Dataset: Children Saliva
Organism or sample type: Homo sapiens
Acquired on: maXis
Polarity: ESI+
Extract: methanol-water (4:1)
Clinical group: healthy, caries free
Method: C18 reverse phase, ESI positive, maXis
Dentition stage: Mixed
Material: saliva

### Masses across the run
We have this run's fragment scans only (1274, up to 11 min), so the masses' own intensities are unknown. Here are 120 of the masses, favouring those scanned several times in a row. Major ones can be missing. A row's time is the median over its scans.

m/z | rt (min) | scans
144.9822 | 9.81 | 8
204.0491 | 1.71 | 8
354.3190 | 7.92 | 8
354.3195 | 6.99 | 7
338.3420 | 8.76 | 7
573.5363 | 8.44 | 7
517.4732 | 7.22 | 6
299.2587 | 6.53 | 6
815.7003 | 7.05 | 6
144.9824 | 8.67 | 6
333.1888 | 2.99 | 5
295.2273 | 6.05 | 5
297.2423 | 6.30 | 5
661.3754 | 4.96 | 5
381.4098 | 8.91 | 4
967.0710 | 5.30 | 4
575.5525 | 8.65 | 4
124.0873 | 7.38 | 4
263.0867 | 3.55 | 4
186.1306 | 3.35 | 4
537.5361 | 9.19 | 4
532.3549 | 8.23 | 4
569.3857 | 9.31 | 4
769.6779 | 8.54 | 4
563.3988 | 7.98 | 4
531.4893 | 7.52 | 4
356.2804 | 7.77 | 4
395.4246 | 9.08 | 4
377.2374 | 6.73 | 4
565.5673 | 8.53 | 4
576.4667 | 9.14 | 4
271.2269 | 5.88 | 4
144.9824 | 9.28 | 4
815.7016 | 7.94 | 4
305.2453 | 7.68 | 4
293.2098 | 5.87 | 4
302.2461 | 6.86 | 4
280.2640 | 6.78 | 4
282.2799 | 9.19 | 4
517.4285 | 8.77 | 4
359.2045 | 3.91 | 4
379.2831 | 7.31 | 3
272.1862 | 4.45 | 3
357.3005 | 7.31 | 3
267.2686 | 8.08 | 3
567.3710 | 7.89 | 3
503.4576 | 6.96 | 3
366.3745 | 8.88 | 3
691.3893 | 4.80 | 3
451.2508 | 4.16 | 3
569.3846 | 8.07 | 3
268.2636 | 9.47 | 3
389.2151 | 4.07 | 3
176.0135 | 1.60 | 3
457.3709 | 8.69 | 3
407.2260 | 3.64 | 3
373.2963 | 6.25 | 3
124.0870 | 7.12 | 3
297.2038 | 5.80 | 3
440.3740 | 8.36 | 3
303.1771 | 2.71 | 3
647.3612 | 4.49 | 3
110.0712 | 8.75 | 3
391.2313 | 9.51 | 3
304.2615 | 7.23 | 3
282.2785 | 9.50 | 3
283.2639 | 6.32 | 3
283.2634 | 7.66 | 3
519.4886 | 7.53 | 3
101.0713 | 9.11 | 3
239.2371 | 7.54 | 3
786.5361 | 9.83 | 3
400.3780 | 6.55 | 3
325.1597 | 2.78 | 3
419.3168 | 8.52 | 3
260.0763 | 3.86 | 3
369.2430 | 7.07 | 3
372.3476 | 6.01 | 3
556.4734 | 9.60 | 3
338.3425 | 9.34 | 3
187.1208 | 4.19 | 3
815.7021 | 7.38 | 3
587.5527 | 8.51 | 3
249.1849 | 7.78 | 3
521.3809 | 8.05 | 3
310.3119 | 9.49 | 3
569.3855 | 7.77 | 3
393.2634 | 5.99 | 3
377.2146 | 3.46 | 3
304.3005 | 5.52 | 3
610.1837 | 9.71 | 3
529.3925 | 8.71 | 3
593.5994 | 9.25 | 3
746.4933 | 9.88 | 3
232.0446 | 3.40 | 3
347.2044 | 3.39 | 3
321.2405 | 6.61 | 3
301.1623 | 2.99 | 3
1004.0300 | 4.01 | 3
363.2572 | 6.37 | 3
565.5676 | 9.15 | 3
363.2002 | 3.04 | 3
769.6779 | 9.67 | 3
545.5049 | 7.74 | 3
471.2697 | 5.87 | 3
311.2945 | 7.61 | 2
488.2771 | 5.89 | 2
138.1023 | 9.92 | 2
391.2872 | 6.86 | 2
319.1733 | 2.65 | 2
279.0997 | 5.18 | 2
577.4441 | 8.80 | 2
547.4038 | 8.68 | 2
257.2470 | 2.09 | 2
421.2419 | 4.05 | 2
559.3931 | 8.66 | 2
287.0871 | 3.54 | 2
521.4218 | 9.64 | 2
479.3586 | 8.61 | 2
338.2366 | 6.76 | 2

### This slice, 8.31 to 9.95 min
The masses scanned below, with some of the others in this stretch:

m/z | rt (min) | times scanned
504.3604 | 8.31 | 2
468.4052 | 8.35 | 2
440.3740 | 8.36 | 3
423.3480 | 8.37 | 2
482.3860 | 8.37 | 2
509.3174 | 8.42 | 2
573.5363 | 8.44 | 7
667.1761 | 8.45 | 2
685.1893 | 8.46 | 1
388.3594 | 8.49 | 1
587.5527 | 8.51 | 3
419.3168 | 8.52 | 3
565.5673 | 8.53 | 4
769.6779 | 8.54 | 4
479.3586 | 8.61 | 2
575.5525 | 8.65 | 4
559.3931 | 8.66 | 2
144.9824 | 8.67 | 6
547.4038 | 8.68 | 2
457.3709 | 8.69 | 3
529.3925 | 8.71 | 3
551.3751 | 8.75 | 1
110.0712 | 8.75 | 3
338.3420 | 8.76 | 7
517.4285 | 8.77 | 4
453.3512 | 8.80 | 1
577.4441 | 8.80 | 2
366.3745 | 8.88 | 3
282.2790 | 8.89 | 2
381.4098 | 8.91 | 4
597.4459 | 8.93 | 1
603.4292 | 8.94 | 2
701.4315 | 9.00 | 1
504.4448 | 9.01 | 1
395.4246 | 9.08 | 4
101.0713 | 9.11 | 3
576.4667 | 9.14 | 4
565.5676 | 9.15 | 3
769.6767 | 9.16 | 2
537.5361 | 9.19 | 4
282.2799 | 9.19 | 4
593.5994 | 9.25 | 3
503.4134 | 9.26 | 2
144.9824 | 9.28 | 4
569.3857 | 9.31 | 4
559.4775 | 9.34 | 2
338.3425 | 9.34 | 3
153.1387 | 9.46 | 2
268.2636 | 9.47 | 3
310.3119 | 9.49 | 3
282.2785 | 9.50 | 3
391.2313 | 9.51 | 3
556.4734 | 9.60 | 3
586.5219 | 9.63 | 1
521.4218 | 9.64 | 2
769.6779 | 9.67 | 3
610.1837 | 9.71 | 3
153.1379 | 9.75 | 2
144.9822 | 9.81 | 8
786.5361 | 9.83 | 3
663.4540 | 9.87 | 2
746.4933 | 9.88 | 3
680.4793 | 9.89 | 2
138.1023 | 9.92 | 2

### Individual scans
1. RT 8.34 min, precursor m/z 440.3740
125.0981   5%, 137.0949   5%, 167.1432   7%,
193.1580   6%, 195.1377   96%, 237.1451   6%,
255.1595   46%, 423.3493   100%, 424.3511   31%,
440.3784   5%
Composition C26H50NO4+; not identified further. Confidence 0.99. Class: Fatty Acyls.
Assigned peaks:
- 137.0949: C9H13O+
- 167.1432: C11H19O+
- 193.1580: C13H21O+
- 195.1377: C12H19O2+
- 255.1595: C14H23O4+
- 423.3493: C26H47O4+ loss of NH3

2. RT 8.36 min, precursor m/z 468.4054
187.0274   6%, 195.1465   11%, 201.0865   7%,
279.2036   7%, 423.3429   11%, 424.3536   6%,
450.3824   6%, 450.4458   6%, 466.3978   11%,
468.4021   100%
Tentative composition C28H54NO4+. A better scan would help confirm this.

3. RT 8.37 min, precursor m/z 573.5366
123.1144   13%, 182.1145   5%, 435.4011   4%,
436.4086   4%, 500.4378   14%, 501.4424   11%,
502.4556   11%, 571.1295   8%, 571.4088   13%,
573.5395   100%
No confident formula. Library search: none.

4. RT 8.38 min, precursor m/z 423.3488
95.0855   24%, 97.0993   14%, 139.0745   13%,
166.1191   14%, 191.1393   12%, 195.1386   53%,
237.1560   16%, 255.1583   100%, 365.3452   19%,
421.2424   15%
C26H47O4+; most likely C26H46O4 as [M+H]+. No structure assigned. A better scan would help confirm this. Confidence 0.80.
Assigned peaks:
- 95.0855: C7H11+
- 139.0745: C8H11O2+
- 195.1386: C12H19O2+
- 255.1583: C14H23O4+

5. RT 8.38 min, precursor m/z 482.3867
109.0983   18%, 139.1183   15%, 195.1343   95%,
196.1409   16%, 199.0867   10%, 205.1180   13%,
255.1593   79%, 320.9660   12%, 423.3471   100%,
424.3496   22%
Tentative composition C28H52NO5+. A better scan would help confirm this.

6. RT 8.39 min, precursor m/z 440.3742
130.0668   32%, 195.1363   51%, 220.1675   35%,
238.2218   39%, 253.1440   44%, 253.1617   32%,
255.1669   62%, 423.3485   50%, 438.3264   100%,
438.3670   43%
Elutes with scan 4, and the two masses fit one molecule, C26H46O4, as [M+H]+ there and [M+NH4]+ here. That would make the ion C26H50NO4+.

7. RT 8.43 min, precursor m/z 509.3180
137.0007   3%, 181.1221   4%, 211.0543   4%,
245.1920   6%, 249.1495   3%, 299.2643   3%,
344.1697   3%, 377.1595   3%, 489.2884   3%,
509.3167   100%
Tentative composition C30H47NaO3P+. This ion alone may not settle the call.

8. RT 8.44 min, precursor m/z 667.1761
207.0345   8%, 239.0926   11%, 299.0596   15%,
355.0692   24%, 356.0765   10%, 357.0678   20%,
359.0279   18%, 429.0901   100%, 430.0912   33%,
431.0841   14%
Likely siloxane background ion. Confidence 0.95.

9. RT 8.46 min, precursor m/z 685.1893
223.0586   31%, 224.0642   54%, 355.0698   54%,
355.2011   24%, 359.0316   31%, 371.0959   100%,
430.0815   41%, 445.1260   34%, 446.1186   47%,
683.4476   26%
Likely siloxane background ion. A better scan would help confirm this. Confidence 0.93.

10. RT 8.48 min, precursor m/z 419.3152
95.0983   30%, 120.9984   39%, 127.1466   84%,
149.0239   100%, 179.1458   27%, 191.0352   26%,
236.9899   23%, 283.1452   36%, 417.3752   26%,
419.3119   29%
Tentative composition C26H43O4+. Some main peaks are unassigned, so the spectrum may be mixed.

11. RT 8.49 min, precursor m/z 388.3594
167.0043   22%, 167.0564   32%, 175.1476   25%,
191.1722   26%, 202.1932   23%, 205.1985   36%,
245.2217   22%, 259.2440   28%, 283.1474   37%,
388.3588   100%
Tentative composition C26H46NO+. A better scan would help confirm this. Some main peaks are unassigned, so the spectrum may be mixed.

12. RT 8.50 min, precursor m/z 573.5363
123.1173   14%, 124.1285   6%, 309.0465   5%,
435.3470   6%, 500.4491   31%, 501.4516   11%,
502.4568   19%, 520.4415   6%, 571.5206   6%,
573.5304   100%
Small ions: 123.1173 C9H15+. No confident formula. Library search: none.

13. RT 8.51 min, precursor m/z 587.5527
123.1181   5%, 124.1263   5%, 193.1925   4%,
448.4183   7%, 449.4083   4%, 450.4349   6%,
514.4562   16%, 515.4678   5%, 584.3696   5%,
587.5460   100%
Composition C36H72N2NaO2+; not identified further. This ion alone may not settle the call.

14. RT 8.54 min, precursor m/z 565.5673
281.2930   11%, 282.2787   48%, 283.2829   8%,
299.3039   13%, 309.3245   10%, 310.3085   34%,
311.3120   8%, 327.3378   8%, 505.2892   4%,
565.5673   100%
Likely N-[2-(hexadecanoylamino)ethyl]octadecanamide, CCCCCCCCCCCCCCCCCC(=O)NCCNC(=O)CCCCCCCCCCCCCCC or a close isomer (C36H72N2O2, [M+H]+). Confidence 0.72.
Assigned peaks:
- 281.2930: C18H37N2+
- 282.2787: C18H36NO+
- 299.3039: C18H39N2O+
- 309.3245: C20H41N2+
- 310.3085: C20H40NO+
- 327.3378: C20H43N2O+
- 565.5673: C36H73N2O2+ (precursor)

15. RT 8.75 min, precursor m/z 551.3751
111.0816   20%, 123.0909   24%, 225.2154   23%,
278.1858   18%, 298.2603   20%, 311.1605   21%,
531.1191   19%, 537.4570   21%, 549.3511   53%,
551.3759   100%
Small ions: 123.0909 C7H11N2+. No confident formula. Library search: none.

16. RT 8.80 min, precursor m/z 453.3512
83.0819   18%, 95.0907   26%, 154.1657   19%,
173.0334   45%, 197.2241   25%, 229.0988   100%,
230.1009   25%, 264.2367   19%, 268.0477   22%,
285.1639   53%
No confident formula. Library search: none.

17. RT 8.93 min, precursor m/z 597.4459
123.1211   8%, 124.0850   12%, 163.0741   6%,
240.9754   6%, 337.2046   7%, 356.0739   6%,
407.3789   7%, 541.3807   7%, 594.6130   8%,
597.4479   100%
Mass differences fit C4H8 to 541.3807. No confident formula. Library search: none.

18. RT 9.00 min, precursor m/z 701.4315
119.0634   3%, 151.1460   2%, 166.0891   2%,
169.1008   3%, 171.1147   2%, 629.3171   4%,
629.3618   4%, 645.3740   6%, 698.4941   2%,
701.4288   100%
Tentative composition C42H63NaO5P+. This ion alone may not settle the call.

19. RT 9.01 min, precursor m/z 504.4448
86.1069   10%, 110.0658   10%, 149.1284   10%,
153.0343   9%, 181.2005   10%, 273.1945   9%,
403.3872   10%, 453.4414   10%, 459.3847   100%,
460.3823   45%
Mass differences fit C2H7N to 459.3847. No confident formula. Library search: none.

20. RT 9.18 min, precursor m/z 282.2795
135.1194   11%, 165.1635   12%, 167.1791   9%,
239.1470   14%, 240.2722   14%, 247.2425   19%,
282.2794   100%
Composition C18H36NO+; not identified further. May be an in-source fragment. Confidence 0.97.
Assigned peaks:
- 165.1635: C12H21+
- 167.1791: C12H23+
- 247.2425: C18H31+ loss of H2O + NH3
- 282.2794: C18H36NO+ (precursor)

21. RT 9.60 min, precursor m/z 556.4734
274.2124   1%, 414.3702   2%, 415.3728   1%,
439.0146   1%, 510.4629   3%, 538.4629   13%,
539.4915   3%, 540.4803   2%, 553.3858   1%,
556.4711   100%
Tentative composition C36H62NO3+. Confidence 0.83.
Assigned peaks:
- 414.3702: C28H48NO+
- 538.4629: C36H60NO2+ loss of H2O
- 556.4711: C36H62NO3+ (precursor)

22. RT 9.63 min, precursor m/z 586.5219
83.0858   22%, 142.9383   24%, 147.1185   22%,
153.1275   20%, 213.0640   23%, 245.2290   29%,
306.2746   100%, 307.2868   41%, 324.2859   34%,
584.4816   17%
Tentative composition C38H68NO3+. A better scan would help confirm this. Some main peaks are unassigned, so the spectrum may be mixed.

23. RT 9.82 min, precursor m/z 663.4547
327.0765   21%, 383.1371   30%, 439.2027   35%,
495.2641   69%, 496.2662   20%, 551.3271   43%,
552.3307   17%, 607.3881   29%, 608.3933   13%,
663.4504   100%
Level 2: Tris(2,4-di-tert-butylphenyl)phosphate | C42H63O4P | [M+H]+ | CC(C)(C)c1ccc(OP(=O)(Oc2ccc(C(C)(C)C)cc2C(C)(C)C)Oc2ccc(C(C)(C)C)cc2C(C)(C)C)c(C(C)(C)C)c1.
Assigned peaks:
- 327.0765: C18H16O4P+
- 439.2027: C26H32O4P+
- 495.2641: C30H40O4P+
- 551.3271: C34H48O4P+
- 607.3881: C38H56O4P+ loss of C4H8
- 663.4504: C42H64O4P+ (precursor)

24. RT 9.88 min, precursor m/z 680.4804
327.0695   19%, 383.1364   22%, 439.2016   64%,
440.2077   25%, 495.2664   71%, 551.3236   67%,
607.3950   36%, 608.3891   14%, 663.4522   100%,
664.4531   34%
Appears at about the same time as scan 23, and together they fit one molecule, C42H63O4P, as [M+H]+ there and [M+NH4]+ here. That would make the ion C42H67NO4P+.
Assigned peaks:
- 439.2016: C26H32O4P+
- 495.2664: C30H40O4P+
- 608.3891: C37H55NO4P+ loss of C5H12
- 663.4522: C42H64O4P+ loss of NH3

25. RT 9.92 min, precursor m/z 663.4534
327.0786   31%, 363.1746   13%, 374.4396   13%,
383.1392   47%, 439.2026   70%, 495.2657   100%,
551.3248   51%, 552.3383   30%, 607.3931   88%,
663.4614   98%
[M+H]+ of C42H63O4P. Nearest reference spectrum Tris(2,4-di-tert-butylphenyl)phosphate, CC(C)(C)c1ccc(OP(=O)(Oc2ccc(C(C)(C)C)cc2C(C)(C)C)Oc2ccc(C(C)(C)C)cc2C(C)(C)C)c(C(C)(C)C)c1; the fit is partial, so an isomer is as likely. Belongs to Organic acids and derivatives > Organic phosphoric acids and derivatives.
Assigned peaks:
- 383.1392: C22H24O4P+
- 439.2026: C26H32O4P+
- 495.2657: C30H40O4P+
- 551.3248: C34H48O4P+
- 552.3383: C34H49O4P+•
- 607.3931: C38H56O4P+ loss of C4H8

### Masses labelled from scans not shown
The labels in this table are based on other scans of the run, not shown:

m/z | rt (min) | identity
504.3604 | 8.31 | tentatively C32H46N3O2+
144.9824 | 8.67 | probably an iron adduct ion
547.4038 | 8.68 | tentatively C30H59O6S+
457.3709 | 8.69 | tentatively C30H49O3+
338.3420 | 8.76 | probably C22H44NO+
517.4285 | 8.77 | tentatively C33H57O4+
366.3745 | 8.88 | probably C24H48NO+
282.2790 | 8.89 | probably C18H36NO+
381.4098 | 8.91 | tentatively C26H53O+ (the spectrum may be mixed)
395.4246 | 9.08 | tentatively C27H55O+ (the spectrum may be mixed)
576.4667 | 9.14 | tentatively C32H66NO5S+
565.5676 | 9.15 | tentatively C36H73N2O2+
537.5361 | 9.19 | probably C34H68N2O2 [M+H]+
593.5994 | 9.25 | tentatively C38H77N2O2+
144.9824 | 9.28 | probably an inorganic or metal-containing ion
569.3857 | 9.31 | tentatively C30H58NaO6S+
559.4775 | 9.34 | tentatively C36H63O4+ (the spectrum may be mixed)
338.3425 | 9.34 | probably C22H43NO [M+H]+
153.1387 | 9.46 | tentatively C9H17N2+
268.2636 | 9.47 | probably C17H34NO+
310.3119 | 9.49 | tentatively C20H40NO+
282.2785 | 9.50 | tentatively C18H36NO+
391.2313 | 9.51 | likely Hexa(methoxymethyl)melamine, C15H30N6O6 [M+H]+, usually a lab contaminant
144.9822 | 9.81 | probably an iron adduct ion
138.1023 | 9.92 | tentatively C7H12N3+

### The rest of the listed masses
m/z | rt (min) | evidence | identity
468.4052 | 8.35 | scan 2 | tentatively C28H54NO4+
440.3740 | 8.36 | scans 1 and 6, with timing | probably [M+NH4]+ of the molecule that gives 423.3480 (C26H46O4)
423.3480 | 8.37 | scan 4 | probably C26H46O4 [M+H]+
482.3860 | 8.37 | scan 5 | tentatively C28H52NO5+
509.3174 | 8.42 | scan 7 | tentatively C30H47NaO3P+
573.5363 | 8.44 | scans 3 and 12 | no label
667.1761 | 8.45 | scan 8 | probably a siloxane background ion
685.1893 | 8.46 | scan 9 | probably a siloxane background ion
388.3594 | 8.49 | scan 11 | tentatively C26H46NO+ (the spectrum may be mixed)
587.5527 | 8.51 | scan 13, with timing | probably [M+Na]+ of the molecule that gives 565.5673 (likely N-[2-(hexadecanoylamino)ethyl]octadecanamide or an isomer), usually a lab contaminant
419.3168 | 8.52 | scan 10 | tentatively C26H43O4+ (the spectrum may be mixed)
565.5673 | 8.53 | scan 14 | likely N-[2-(hexadecanoylamino)ethyl]octadecanamide or an isomer, C36H72N2O2 [M+H]+, usually a lab contaminant
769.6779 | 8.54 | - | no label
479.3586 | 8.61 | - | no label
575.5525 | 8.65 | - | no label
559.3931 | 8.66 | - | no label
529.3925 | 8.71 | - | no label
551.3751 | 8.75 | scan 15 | no label
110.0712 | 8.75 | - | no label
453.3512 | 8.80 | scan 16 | no label
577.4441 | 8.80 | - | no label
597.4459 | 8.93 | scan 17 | no label
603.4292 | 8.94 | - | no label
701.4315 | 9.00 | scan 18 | tentatively C42H63NaO5P+
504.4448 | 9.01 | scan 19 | no label
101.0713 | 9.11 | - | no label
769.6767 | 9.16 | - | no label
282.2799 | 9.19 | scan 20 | C18H36NO+
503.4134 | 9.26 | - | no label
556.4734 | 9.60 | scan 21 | tentatively C36H62NO3+
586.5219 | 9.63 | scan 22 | tentatively C38H68NO3+ (the spectrum may be mixed)
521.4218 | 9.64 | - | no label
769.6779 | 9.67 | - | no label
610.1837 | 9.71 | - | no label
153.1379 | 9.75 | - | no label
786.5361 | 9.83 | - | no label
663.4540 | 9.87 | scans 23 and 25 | putatively Tris(2,4-di-tert-butylphenyl)phosphate, C42H63O4P [M+H]+, usually a lab contaminant
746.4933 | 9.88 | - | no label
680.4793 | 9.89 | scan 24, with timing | probably [M+NH4]+ of the molecule that gives 663.4540 (putatively Tris(2,4-di-tert-butylphenyl)phosphate), usually a lab contaminant

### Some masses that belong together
- At 8.37 min, 2 masses probably come from one molecule, C26H46O4: 423.3480 [M+H]+ and 440.3740 [M+NH4]+.
- At 8.53 min, 2 masses probably come from one molecule, likely N-[2-(hexadecanoylamino)ethyl]octadecanamide or an isomer (C36H72N2O2), usually a lab contaminant: 565.5673 [M+H]+ and 587.5527 [M+Na]+.
- At 9.87 min, 2 masses probably come from one molecule, putatively Tris(2,4-di-tert-butylphenyl)phosphate (C42H63O4P), usually a lab contaminant: 663.4540 [M+H]+ and 680.4793 [M+NH4]+.